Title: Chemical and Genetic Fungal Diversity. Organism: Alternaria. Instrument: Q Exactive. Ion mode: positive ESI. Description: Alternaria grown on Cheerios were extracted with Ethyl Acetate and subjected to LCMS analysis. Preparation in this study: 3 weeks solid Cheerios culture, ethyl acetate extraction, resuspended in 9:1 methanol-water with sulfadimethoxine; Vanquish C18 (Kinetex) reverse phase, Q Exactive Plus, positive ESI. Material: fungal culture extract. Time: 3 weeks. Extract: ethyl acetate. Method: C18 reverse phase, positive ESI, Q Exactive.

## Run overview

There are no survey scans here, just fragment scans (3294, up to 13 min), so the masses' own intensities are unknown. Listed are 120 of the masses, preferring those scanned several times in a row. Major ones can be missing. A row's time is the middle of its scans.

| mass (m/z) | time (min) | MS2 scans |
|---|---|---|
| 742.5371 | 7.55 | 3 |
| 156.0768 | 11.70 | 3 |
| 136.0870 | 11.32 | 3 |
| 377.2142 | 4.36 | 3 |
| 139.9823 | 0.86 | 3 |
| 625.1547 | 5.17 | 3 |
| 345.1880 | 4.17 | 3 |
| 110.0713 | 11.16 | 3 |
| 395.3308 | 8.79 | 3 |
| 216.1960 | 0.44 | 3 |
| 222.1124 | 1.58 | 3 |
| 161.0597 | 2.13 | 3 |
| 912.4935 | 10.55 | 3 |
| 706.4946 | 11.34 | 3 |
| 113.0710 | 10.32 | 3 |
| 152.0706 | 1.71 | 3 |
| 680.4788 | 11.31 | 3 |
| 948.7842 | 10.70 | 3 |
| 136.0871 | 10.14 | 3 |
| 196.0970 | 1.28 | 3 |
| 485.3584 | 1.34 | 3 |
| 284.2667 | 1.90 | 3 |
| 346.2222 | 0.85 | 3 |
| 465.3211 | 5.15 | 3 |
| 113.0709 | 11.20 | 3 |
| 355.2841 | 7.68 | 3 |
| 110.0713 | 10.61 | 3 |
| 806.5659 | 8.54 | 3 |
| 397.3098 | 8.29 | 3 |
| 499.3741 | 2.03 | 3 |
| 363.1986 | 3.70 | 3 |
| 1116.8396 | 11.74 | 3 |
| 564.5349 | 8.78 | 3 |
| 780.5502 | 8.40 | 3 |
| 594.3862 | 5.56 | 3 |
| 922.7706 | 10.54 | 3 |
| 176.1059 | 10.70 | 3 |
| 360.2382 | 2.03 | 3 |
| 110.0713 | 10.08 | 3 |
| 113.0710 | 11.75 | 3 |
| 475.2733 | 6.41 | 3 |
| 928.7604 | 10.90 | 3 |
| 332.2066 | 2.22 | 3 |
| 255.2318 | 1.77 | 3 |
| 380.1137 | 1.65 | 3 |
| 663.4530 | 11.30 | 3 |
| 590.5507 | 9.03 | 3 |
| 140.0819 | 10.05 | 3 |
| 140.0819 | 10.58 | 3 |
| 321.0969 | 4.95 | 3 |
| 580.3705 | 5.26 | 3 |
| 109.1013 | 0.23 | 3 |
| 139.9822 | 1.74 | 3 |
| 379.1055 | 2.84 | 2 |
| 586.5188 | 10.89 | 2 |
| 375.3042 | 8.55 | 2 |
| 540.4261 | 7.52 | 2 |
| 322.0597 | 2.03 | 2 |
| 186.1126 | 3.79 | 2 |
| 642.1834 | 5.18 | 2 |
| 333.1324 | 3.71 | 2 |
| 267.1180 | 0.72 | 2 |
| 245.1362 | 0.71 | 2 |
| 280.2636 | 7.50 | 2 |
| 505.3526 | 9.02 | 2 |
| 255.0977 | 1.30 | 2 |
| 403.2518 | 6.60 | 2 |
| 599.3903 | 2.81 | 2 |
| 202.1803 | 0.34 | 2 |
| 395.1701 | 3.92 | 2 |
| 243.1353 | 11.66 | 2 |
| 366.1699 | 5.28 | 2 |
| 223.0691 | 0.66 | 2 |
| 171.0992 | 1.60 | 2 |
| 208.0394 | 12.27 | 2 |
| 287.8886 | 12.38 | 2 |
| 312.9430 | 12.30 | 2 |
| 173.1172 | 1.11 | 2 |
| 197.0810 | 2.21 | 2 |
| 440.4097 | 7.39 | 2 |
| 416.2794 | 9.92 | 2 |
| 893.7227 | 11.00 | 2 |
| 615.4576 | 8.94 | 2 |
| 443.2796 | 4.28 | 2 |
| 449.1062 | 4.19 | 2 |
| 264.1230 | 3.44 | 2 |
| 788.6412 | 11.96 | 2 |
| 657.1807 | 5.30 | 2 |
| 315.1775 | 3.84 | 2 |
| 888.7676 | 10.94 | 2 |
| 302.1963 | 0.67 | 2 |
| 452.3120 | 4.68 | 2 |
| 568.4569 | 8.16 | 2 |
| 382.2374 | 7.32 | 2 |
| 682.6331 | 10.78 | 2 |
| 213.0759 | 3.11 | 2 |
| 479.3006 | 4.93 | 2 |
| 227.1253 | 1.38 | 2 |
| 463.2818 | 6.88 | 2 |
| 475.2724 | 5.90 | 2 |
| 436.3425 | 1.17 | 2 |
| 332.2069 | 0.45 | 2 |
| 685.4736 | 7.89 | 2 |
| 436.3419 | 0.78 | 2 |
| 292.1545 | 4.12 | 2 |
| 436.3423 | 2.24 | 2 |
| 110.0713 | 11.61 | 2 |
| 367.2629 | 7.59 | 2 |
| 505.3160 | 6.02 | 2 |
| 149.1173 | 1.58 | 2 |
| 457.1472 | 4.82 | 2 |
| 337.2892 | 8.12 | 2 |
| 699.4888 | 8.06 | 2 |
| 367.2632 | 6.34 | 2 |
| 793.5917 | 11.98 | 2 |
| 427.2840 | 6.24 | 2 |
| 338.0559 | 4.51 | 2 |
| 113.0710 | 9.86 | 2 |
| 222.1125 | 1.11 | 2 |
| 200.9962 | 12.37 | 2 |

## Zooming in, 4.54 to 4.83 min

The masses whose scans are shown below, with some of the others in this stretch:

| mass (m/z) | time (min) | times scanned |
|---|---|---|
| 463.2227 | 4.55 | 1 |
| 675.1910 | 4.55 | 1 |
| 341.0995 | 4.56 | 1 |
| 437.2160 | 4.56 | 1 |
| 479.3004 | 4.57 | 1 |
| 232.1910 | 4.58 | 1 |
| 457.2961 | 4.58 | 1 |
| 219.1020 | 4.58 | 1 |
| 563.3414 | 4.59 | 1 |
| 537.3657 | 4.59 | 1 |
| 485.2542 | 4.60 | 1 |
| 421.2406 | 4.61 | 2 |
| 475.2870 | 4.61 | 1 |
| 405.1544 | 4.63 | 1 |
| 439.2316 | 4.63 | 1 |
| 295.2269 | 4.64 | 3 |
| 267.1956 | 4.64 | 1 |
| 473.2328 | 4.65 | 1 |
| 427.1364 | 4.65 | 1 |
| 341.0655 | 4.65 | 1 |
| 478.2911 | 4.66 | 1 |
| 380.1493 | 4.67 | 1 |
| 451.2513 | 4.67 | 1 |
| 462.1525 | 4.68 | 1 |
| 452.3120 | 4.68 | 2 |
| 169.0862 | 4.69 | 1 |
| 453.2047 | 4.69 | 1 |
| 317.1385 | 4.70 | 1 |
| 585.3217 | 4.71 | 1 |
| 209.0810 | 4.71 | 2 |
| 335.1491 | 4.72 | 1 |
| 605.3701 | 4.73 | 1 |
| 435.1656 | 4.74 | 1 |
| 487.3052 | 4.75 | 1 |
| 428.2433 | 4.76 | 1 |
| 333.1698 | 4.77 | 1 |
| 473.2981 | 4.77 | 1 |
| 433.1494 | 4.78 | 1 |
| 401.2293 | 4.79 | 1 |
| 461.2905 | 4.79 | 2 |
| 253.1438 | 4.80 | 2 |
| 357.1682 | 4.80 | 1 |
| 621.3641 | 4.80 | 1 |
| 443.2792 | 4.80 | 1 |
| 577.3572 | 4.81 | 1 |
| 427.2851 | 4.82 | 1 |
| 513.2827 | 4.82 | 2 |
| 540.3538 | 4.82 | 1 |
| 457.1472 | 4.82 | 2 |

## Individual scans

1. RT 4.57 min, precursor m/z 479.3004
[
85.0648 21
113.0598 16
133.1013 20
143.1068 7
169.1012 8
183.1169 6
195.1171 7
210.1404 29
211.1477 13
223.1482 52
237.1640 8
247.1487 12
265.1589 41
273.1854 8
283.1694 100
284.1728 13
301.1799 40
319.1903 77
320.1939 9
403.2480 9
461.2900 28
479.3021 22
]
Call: C27H43O7+; most likely C27H42O7 as [M+H]+. No structure assigned.
Peaks:
- 85.0648 C5H9O+
- 113.0598 C6H9O2+
- 133.1013 C10H13+
- 143.1068 C8H15O2+
- 169.1012 C13H13+
- 183.1169 C14H15+
- 195.1171 C15H15+
- 210.1404 C16H18+•
- 211.1477 C16H19+
- 223.1482 C17H19+
- 237.1640 C18H21+
- 247.1487 C19H19+
- 273.1854 C18H25O2+
- 301.1799 C19H25O3+ (loss of C8H18O4)
- 319.1903 C19H27O4+ (loss of C8H16O3)
- 403.2480 C24H35O5+ (loss of C3H8O2)
- 461.2900 C27H41O6+ (loss of H2O)
- 479.3021 C27H43O7+ precursor

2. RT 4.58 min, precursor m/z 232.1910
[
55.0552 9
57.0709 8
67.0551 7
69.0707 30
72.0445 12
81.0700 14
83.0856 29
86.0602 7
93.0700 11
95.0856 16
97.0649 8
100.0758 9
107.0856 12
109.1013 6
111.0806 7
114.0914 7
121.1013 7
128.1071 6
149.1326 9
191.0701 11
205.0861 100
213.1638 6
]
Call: C12H26NO3+; most likely C12H25NO3 as [M+H]+. No structure assigned.
Peaks:
- 55.0552 C4H7+ (loss of C8H19NO3)
- 57.0709 C4H9+ (loss of C8H17NO3)
- 67.0551 C5H7+
- 69.0707 C5H9+ (loss of C7H17NO3)
- 72.0445 C3H6NO+ (loss of C9H20O2)
- 81.0700 C6H9+
- 83.0856 C6H11+ (loss of C6H15NO3)
- 86.0602 C4H8NO+ (loss of C8H18O2)
- 93.0700 C7H9+
- 95.0856 C7H11+
- 97.0649 C6H9O+
- 100.0758 C5H10NO+ (loss of C7H16O2)
- 107.0856 C8H11+
- 109.1013 C8H13+
- 111.0806 C7H11O+
- 114.0914 C6H12NO+ (loss of C6H14O2)
- 121.1013 C9H13+
- 128.1071 C7H14NO+ (loss of C5H12O2)
- 149.1326 C11H17+

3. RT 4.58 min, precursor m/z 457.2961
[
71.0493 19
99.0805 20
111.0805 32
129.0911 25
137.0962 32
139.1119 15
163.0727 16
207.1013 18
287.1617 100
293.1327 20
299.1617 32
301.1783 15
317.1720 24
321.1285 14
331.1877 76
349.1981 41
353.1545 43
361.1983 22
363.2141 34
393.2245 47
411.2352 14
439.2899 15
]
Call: Ion formula C28H41O5+; adduct and structure open. This scan alone may not settle the call.

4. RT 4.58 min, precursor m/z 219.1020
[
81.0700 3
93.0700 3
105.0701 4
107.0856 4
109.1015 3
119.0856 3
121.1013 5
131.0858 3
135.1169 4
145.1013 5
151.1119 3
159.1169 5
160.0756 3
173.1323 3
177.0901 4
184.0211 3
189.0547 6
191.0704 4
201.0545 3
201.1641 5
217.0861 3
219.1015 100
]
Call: C13H15O3+; most likely C13H14O3 as [M+H]+. No structure assigned.
Peaks:
- 81.0700 C6H9+ (loss of C7H6O3)
- 93.0700 C7H9+ (loss of C6H6O3)
- 105.0701 C8H9+ (loss of C5H6O3)
- 107.0856 C8H11+ (loss of C5H4O3)
- 119.0856 C9H11+ (loss of C4H4O3)
- 121.1013 C9H13+ (loss of C4H2O3)
- 131.0858 C10H11+ (loss of C3H4O3)
- 135.1169 C10H15+ (loss of C3O3)
- 145.1013 C11H13+ (loss of C2H2O3)
- 177.0901 C11H13O2+ (loss of C2H2O)
- 189.0547 C11H9O3+ (loss of C2H6)
- 191.0704 C11H11O3+ (loss of C2H4)
- 219.1015 C13H15O3+ precursor
Ranked candidates for C13H14O3 [M+H]+:
- 7-Hydroxy-4-methyl-3-propyl-2H-chromen-2-one, CCCc1c(C)c2ccc(O)cc2oc1=O (0.37)
- 8-hydroxy-4-methyl-3-propylchromen-2-one, CCCc1c(C)c2cccc(O)c2oc1=O (0.04)
- none of these (0.59)

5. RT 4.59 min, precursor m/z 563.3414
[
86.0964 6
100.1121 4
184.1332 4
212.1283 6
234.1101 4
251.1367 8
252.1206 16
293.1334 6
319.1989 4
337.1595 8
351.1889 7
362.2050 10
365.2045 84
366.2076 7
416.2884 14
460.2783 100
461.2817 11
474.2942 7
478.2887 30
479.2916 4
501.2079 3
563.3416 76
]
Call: C27H48N4NaO7+; most likely C27H48N4O7 as [M+Na]+. No structure assigned.
Peaks:
- 86.0964 C5H12N+
- 100.1121 C6H14N+
- 212.1283 C11H18NO3+
- 234.1101 C11H17NNaO3+
- 251.1367 C11H20N2NaO3+
- 252.1206 C11H19NNaO4+
- 319.1989 C16H28N2NaO3+
- 351.1889 C16H28N2NaO5+
- 362.2050 C17H29N3NaO4+
- 365.2045 C17H30N2NaO5+ (loss of C10H18N2O2)
- 416.2884 C22H39N3NaO3+ (loss of C5H9NO4)
- 460.2783 C23H39N3NaO5+ (loss of C4H9NO2)
- 474.2942 C24H41N3NaO5+ (loss of C3H7NO2)
- 478.2887 C23H41N3NaO6+ (loss of C4H7NO)
- 563.3416 C27H48N4NaO7+ precursor

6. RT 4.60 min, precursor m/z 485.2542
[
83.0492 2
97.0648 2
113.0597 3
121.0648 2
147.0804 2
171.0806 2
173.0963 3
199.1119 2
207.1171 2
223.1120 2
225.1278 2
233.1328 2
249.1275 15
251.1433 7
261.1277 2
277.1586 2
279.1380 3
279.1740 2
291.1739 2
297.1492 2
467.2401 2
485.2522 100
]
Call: Candidate ion formulas, none certain: C28H37O7+ 0.77; C29H33N4O3+ 0.18. If C28H37O7+: fragment formulas: 297.1492 C19H21O3+, 291.1739 C21H23O+, 279.1740 C20H23O+, 279.1380 C19H19O2+, 277.1586 C20H21O+, 261.1277 C19H17O+, 251.1433 C18H19O+, 249.1275 C18H17O+, 233.1328 C18H17+, 225.1278 C16H17O+, 223.1120 C16H15O+, 207.1171 C16H15+, 199.1119 C14H15O+, 173.0963 C12H13O+, 171.0806 C12H11O+, 147.0804 C10H11O+, 121.0648 C8H9O+, 113.0597 C6H9O2+, 97.0648 C6H9O+, 83.0492 C5H7O+.

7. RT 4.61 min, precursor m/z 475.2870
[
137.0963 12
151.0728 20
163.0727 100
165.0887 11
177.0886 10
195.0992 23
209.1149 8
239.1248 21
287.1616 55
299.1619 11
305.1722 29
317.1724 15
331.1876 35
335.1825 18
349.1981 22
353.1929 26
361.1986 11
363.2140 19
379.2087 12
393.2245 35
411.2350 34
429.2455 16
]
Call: Neutral losses: C2H6O to 429.2455. Fragments with one fitting formula: 137.0963 C9H13O+.

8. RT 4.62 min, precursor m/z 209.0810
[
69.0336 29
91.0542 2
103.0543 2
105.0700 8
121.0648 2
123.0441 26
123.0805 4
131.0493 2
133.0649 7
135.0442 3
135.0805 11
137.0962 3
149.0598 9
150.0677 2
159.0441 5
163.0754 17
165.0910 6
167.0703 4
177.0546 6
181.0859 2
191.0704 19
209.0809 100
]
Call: Ion formula C11H13O4+; adduct and structure open.
Peaks:
- 69.0336 C4H5O+ (loss of C7H8O3)
- 91.0542 C7H7+ (loss of C4H6O4)
- 103.0543 C8H7+ (loss of C3H6O4)
- 105.0700 C8H9+ (loss of C3H4O4)
- 121.0648 C8H9O+ (loss of C3H4O3)
- 123.0441 C7H7O2+ (loss of C4H6O2)
- 123.0805 C8H11O+ (loss of C3H2O3)
- 131.0493 C9H7O+ (loss of C2H6O3)
- 133.0649 C9H9O+ (loss of C2H4O3)
- 135.0442 C8H7O2+ (loss of C3H6O2)
- 135.0805 C9H11O+ (loss of C2H2O3)
- 137.0962 C9H13O+ (loss of C2O3)
- 149.0598 C9H9O2+ (loss of C2H4O2)
- 159.0441 C10H7O2+
- 163.0754 C10H11O2+ (loss of CH2O2)
- 165.0910 C10H13O2+ (loss of CO2)
- 167.0703 C9H11O3+ (loss of C2H2O)
- 177.0546 C10H9O3+ (loss of CH4O)
- 181.0859 C10H13O3+ (loss of CO)
- 191.0704 C11H11O3+ (loss of H2O)
- 209.0809 C11H13O4+ precursor

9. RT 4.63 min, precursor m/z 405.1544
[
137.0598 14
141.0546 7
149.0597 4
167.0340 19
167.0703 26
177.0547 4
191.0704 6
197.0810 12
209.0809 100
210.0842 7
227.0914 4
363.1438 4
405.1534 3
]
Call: C21H25O8+; most likely C21H24O8 as [M+H]+. No structure assigned.
Peaks:
- 137.0598 C8H9O2+
- 141.0546 C7H9O3+
- 167.0340 C8H7O4+
- 167.0703 C9H11O3+
- 191.0704 C11H11O3+
- 197.0810 C10H13O4+
- 209.0809 C11H13O4+ (loss of C10H12O4)
- 363.1438 C19H23O7+ (loss of C2H2O)
- 405.1534 C21H25O8+ precursor
Ranked candidates for C21H24O8 [M+H]+:
- COc1c(C)c(O)c(CC2=C(O)C(C)(C)C(=O)C(C(C)=O)=C2O)c(O)c1C(C)=O (0.14)
- Mallotophenone, COc1c(C)c(O)c(C(C)=O)c(O)c1Cc1c(O)c(C(C)=O)c(O)c(C)c1OC (0.12)
- CC(=O)C1=C(O)C(C)(C)C(O)=C(CC2=C(O)C(C)(C)C(O)=C(C(C)=O)C2=O)C1=O (0.06)
- COc1c(C)c(O)c(C(C)=O)c(O)c1CC1=C(O)C(C)(C)C(O)=C(C(C)=O)C1=O (0.03)
- none of these (0.65)

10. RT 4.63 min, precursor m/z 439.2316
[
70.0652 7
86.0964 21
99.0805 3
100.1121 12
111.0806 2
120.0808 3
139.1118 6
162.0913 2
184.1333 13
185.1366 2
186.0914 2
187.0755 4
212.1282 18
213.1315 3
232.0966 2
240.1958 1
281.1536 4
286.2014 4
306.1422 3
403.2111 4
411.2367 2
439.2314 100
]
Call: Tentative composition C22H32N4NaO4+.
Peaks:
- 70.0652 C4H8N+
- 86.0964 C5H12N+
- 99.0805 C6H11O+
- 100.1121 C6H14N+
- 111.0806 C7H11O+
- 120.0808 C8H10N+
- 139.1118 C9H15O+
- 162.0913 C10H12NO+
- 184.1333 C10H18NO2+
- 186.0914 C12H12NO+
- 187.0755 C12H11O2+
- 212.1282 C11H18NO3+
- 232.0966 C13H14NO3+
- 240.1958 C14H26NO2+ (loss of C8H6N3NaO2)
- 281.1536 C19H21O2+ (loss of C3H11N4NaO2)
- 286.2014 C15H28NO4+ (loss of C7H4N3Na)
- 306.1422 C13H21N3NaO4+ (loss of C9H11N)
- 411.2367 C21H32N4NaO3+ (loss of CO)
- 439.2314 C22H32N4NaO4+ precursor

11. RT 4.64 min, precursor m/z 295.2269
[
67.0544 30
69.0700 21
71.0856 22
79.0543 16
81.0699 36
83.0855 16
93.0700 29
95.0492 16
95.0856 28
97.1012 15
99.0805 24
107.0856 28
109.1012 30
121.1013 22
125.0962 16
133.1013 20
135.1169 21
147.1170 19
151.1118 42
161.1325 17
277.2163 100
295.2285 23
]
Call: Tentatively the lipid FA 18:3;O (C18H30O3, [M+H]+).
Peaks:
- 67.0544 C5H7+
- 69.0700 C5H9+
- 71.0856 C5H11+
- 79.0543 C6H7+
- 81.0699 C6H9+
- 83.0855 C6H11+
- 93.0700 C7H9+
- 95.0492 C6H7O+
- 95.0856 C7H11+
- 97.1012 C7H13+ (loss of C11H18O3)
- 99.0805 C6H11O+ (loss of C12H20O2)
- 107.0856 C8H11+ (loss of C10H20O3)
- 109.1012 C8H13+ (loss of C10H18O3)
- 121.1013 C9H13+ (loss of C9H18O3)
- 125.0962 C8H13O+ (loss of C10H18O2)
- 133.1013 C10H13+ (loss of C8H18O3)
- 135.1169 C10H15+ (loss of C8H16O3)
- 147.1170 C11H15+ (loss of C7H16O3)
- 151.1118 C10H15O+ (loss of C8H16O2)
- 161.1325 C12H17+ (loss of C6H14O3)
- 277.2163 C18H29O2+ (loss of H2O)
- 295.2285 C18H31O3+ precursor

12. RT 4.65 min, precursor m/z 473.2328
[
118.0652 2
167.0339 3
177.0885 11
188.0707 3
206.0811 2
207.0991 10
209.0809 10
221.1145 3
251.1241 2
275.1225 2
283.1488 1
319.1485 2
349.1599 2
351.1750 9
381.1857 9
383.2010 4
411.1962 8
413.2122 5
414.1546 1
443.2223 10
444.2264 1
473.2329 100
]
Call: Tentative composition C17H34N6NaO8+.
Peaks:
- 118.0652 C8H8N+
- 167.0339 C8H7O4+
- 188.0707 C11H10NO2+
- 206.0811 C11H12NO3+
- 209.0809 C11H13O4+
- 251.1241 C9H19N2O6+
- 275.1225 C9H17N5O5+•
- 283.1488 C9H20N6NaO3+ (loss of C8H14O5)
- 349.1599 C14H25N2O8+ (loss of C3H9N4Na)
- 381.1857 C14H26N6NaO5+ (loss of C3H8O3)
- 383.2010 C14H28N6NaO5+ (loss of C3H6O3)
- 411.1962 C15H28N6NaO6+ (loss of C2H6O2)
- 413.2122 C15H30N6NaO6+ (loss of C2H4O2)
- 443.2223 C16H32N6NaO7+ (loss of CH2O)
- 473.2329 C17H34N6NaO8+ precursor

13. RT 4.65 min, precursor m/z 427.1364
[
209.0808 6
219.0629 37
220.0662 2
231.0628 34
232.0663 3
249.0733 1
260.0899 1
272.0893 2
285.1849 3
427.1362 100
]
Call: Appears at about the same time as scan 9, and the two masses fit one molecule, C21H24O8, as [M+H]+ there and [M+Na]+ here. The ion is then C21H24NaO8+.
Peaks:
- 209.0808 C11H13O4+
- 219.0629 C10H12NaO4+
- 231.0628 C11H12NaO4+ (loss of C10H12O4)
- 427.1362 C21H24NaO8+ precursor

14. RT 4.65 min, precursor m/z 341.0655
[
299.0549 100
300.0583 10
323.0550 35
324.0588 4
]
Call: Ion formula C18H13O7+; adduct and structure open.
Peaks:
- 299.0549 C16H11O6+ (loss of C2H2O)
- 323.0550 C18H11O6+ (loss of H2O)

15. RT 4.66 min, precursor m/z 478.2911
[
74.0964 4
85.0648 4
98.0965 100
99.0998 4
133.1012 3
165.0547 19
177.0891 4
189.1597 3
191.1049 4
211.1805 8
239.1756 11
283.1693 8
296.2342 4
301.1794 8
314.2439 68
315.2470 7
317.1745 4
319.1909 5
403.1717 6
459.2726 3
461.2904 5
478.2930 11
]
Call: C25H40N3O6+; most likely C25H39N3O6 as [M+H]+. No structure assigned.
Peaks:
- 98.0965 C6H12N+
- 165.0547 C9H9O3+
- 211.1805 C12H23N2O+
- 239.1756 C13H23N2O2+
- 283.1693 C19H23O2+ (loss of C6H17N3O4)
- 301.1794 C19H25O3+ (loss of C6H15N3O3)
- 314.2439 C16H32N3O3+ (loss of C9H8O3)
- 317.1745 C19H25O4+ (loss of C6H15N3O2)
- 319.1909 C19H27O4+ (loss of C6H13N3O2)
- 478.2930 C25H40N3O6+ precursor

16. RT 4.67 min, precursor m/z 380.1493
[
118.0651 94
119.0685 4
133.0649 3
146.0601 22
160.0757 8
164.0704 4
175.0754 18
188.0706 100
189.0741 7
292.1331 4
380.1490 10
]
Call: Ion formula C22H22NO5+; adduct and structure open.
Peaks:
- 118.0651 C8H8N+
- 146.0601 C9H8NO+
- 160.0757 C10H10NO+
- 164.0704 C9H10NO2+
- 175.0754 C11H11O2+
- 188.0706 C11H10NO2+ (loss of C11H12O3)
- 380.1490 C22H22NO5+ precursor

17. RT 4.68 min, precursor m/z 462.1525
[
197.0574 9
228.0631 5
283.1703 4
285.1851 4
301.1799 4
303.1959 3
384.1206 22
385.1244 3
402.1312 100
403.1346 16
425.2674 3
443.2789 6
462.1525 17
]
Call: C24H25NNaO7+; most likely C24H25NO7 as [M+Na]+. No structure assigned.
Peaks:
- 197.0574 C11H10NaO2+
- 228.0631 C11H11NNaO3+
- 283.1703 C19H23O2+ (loss of C5H2NNaO5)
- 384.1206 C22H19NNaO4+ (loss of C2H6O3)
- 402.1312 C22H21NNaO5+ (loss of C2H4O2)
- 462.1525 C24H25NNaO7+ precursor

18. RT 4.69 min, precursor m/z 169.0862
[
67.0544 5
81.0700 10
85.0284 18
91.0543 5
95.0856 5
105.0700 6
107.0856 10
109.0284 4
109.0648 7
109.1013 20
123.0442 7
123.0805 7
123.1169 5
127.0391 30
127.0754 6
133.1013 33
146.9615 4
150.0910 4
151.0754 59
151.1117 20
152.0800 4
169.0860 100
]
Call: C9H13O3+; most likely C9H12O3 as [M+H]+. No structure assigned.
Peaks:
- 67.0544 C5H7+ (loss of C4H6O3)
- 81.0700 C6H9+ (loss of C3H4O3)
- 85.0284 C4H5O2+ (loss of C5H8O)
- 91.0543 C7H7+ (loss of C2H6O3)
- 95.0856 C7H11+ (loss of C2H2O3)
- 105.0700 C8H9+ (loss of CH2O2 + H2O)
- 107.0856 C8H11+ (loss of CH2O3)
- 109.0284 C6H5O2+ (loss of C3H8O)
- 109.0648 C7H9O+ (loss of C2H4O2)
- 123.0442 C7H7O2+ (loss of C2H6O)
- 123.0805 C8H11O+ (loss of CH2O2)
- 127.0391 C6H7O3+ (loss of C3H6)
- 127.0754 C7H11O2+ (loss of C2H2O)
- 151.0754 C9H11O2+ (loss of H2O)
- 169.0860 C9H13O3+ precursor
Ranked candidates for C9H12O3 [M+H]+:
- 5-acetyl-2,6-dimethyl-2,3-dihydropyran-4-one, CC(=O)C1=C(C)OC(C)CC1=O (0.21)
- 2-acetyl-3-hydroxy-5-methylcyclohex-2-en-1-one, CC(=O)C1=C(O)CC(C)CC1=O (0.12)
- none of these (0.67)

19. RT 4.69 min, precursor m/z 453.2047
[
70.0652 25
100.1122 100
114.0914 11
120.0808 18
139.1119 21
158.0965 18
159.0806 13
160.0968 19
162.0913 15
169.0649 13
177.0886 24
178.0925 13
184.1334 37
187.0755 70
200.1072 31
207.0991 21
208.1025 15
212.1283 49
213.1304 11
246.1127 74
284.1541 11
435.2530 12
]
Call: Fragments with one fitting formula: 160.0968 C7H14NO3+, 158.0965 C11H12N+, 139.1119 C9H15O+, 120.0808 C8H10N+, 114.0914 C6H12NO+, 100.1122 C6H14N+, 70.0652 C4H8N+. Commonly read as 120.0808 (phenylalanine immonium), 70.0652 (proline immonium), though other structures fit.

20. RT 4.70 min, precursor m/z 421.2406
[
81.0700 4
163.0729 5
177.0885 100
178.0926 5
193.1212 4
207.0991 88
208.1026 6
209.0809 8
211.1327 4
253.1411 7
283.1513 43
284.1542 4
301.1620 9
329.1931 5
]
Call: [M+H]+ of C16H32N6O7, probably COCOCN(COC)c1nc(N(COC)COC)nc(N(COC)COC)n1.
Peaks:
- 163.0729 C6H7N6+
- 177.0885 C7H9N6+
- 207.0991 C8H11N6O+
- 209.0809 C11H13O4+
- 301.1620 C11H21N6O4+ (loss of C5H12O3)
- 329.1931 C13H25N6O4+ (loss of C3H8O3)
Ranked candidates for C16H32N6O7 [M+H]+:
- COCOCN(COC)c1nc(N(COC)COC)nc(N(COC)COC)n1 (0.74)
- none of these (0.26)

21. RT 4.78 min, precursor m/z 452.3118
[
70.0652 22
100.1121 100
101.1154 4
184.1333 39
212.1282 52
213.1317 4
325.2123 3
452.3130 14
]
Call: C24H42N3O5+; most likely C24H41N3O5 as [M+H]+. No structure assigned. Class: Peptidomimetics.
Peaks:
- 70.0652 C4H8N+
- 100.1121 C6H14N+
- 184.1333 C10H18NO2+
- 212.1282 C11H18NO3+
- 452.3130 C24H42N3O5+ precursor

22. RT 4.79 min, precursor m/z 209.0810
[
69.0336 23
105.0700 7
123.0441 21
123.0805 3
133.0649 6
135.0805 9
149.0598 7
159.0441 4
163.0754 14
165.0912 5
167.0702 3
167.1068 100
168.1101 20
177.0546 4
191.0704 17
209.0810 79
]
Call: Ion formula C11H13O4+; adduct and structure open.

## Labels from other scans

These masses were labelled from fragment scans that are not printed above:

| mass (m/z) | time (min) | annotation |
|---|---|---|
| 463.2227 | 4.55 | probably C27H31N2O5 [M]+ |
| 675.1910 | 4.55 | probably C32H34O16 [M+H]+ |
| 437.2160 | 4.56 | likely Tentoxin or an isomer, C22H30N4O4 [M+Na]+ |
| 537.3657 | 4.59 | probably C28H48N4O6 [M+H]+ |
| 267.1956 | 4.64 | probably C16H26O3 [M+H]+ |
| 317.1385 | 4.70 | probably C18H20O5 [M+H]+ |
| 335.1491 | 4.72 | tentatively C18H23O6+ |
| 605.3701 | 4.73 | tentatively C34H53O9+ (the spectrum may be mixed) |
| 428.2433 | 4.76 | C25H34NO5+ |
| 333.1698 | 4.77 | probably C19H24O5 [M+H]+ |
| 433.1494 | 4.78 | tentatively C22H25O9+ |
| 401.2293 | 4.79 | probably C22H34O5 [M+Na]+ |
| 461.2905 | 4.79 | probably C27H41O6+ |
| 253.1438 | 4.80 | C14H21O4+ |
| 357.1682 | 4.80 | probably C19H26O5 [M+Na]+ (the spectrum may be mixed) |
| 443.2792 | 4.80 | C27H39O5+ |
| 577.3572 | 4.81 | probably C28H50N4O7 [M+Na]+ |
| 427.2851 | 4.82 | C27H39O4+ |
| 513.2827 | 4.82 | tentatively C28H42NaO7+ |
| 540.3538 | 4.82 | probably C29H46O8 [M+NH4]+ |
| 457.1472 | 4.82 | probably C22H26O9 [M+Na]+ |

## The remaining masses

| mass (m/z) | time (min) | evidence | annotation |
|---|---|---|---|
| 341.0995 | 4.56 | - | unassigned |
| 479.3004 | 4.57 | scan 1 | probably C27H42O7 [M+H]+ |
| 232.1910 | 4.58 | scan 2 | probably C12H25NO3 [M+H]+ |
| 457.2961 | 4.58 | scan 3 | probably C28H41O5+ |
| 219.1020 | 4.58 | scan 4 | probably C13H14O3 [M+H]+ |
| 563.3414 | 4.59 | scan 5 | probably C27H48N4O7 [M+Na]+ |
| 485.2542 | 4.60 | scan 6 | unassigned |
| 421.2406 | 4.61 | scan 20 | likely COCOCN(COC)c1nc(N(COC)COC)nc(N(COC)COC)n1, C16H32N6O7 [M+H]+, usually a lab contaminant |
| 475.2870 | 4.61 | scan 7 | unassigned |
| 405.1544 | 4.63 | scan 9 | probably C21H24O8 [M+H]+ |
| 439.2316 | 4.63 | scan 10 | tentatively C22H32N4NaO4+ |
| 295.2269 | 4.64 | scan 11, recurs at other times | tentatively FA 18:3;O, C18H30O3 [M+H]+ (perhaps background, or a peak's tail) |
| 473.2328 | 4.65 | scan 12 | tentatively C17H34N6NaO8+ |
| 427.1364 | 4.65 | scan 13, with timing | probably [M+Na]+ of the molecule that gives 405.1544 (C21H24O8) |
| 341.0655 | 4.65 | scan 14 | C18H13O7+ |
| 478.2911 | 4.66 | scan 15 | probably C25H39N3O6 [M+H]+ |
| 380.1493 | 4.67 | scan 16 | C22H22NO5+ |
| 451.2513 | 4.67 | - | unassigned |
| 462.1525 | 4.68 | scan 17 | probably C24H25NO7 [M+Na]+ |
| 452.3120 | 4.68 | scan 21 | probably C24H41N3O5 [M+H]+ |
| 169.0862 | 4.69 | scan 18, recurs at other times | probably C9H12O3 [M+H]+ (perhaps background, or a peak's tail) |
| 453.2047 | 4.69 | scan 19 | unassigned |
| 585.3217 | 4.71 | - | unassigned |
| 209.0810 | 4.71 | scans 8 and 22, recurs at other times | C11H13O4+ (perhaps background, or a peak's tail) |
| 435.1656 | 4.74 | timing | probably [M+H]+ of the molecule that gives 457.1472 (C22H26O9) |
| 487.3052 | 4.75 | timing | probably [M+H-2H2O]+ of the molecule that gives 540.3538 (C29H46O8) |
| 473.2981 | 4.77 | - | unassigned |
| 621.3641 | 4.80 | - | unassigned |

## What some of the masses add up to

- At 4.63 min, 2 masses probably come from one molecule, C21H24O8: 405.1544 [M+H]+ and 427.1364 [M+Na]+.
- At 4.82 min, 2 masses probably come from one molecule, C29H46O8: 540.3538 [M+NH4]+ and 487.3052 [M+H-2H2O]+.
- At 4.82 min, 2 masses probably come from one molecule, C22H26O9: 457.1472 [M+Na]+ and 435.1656 [M+H]+.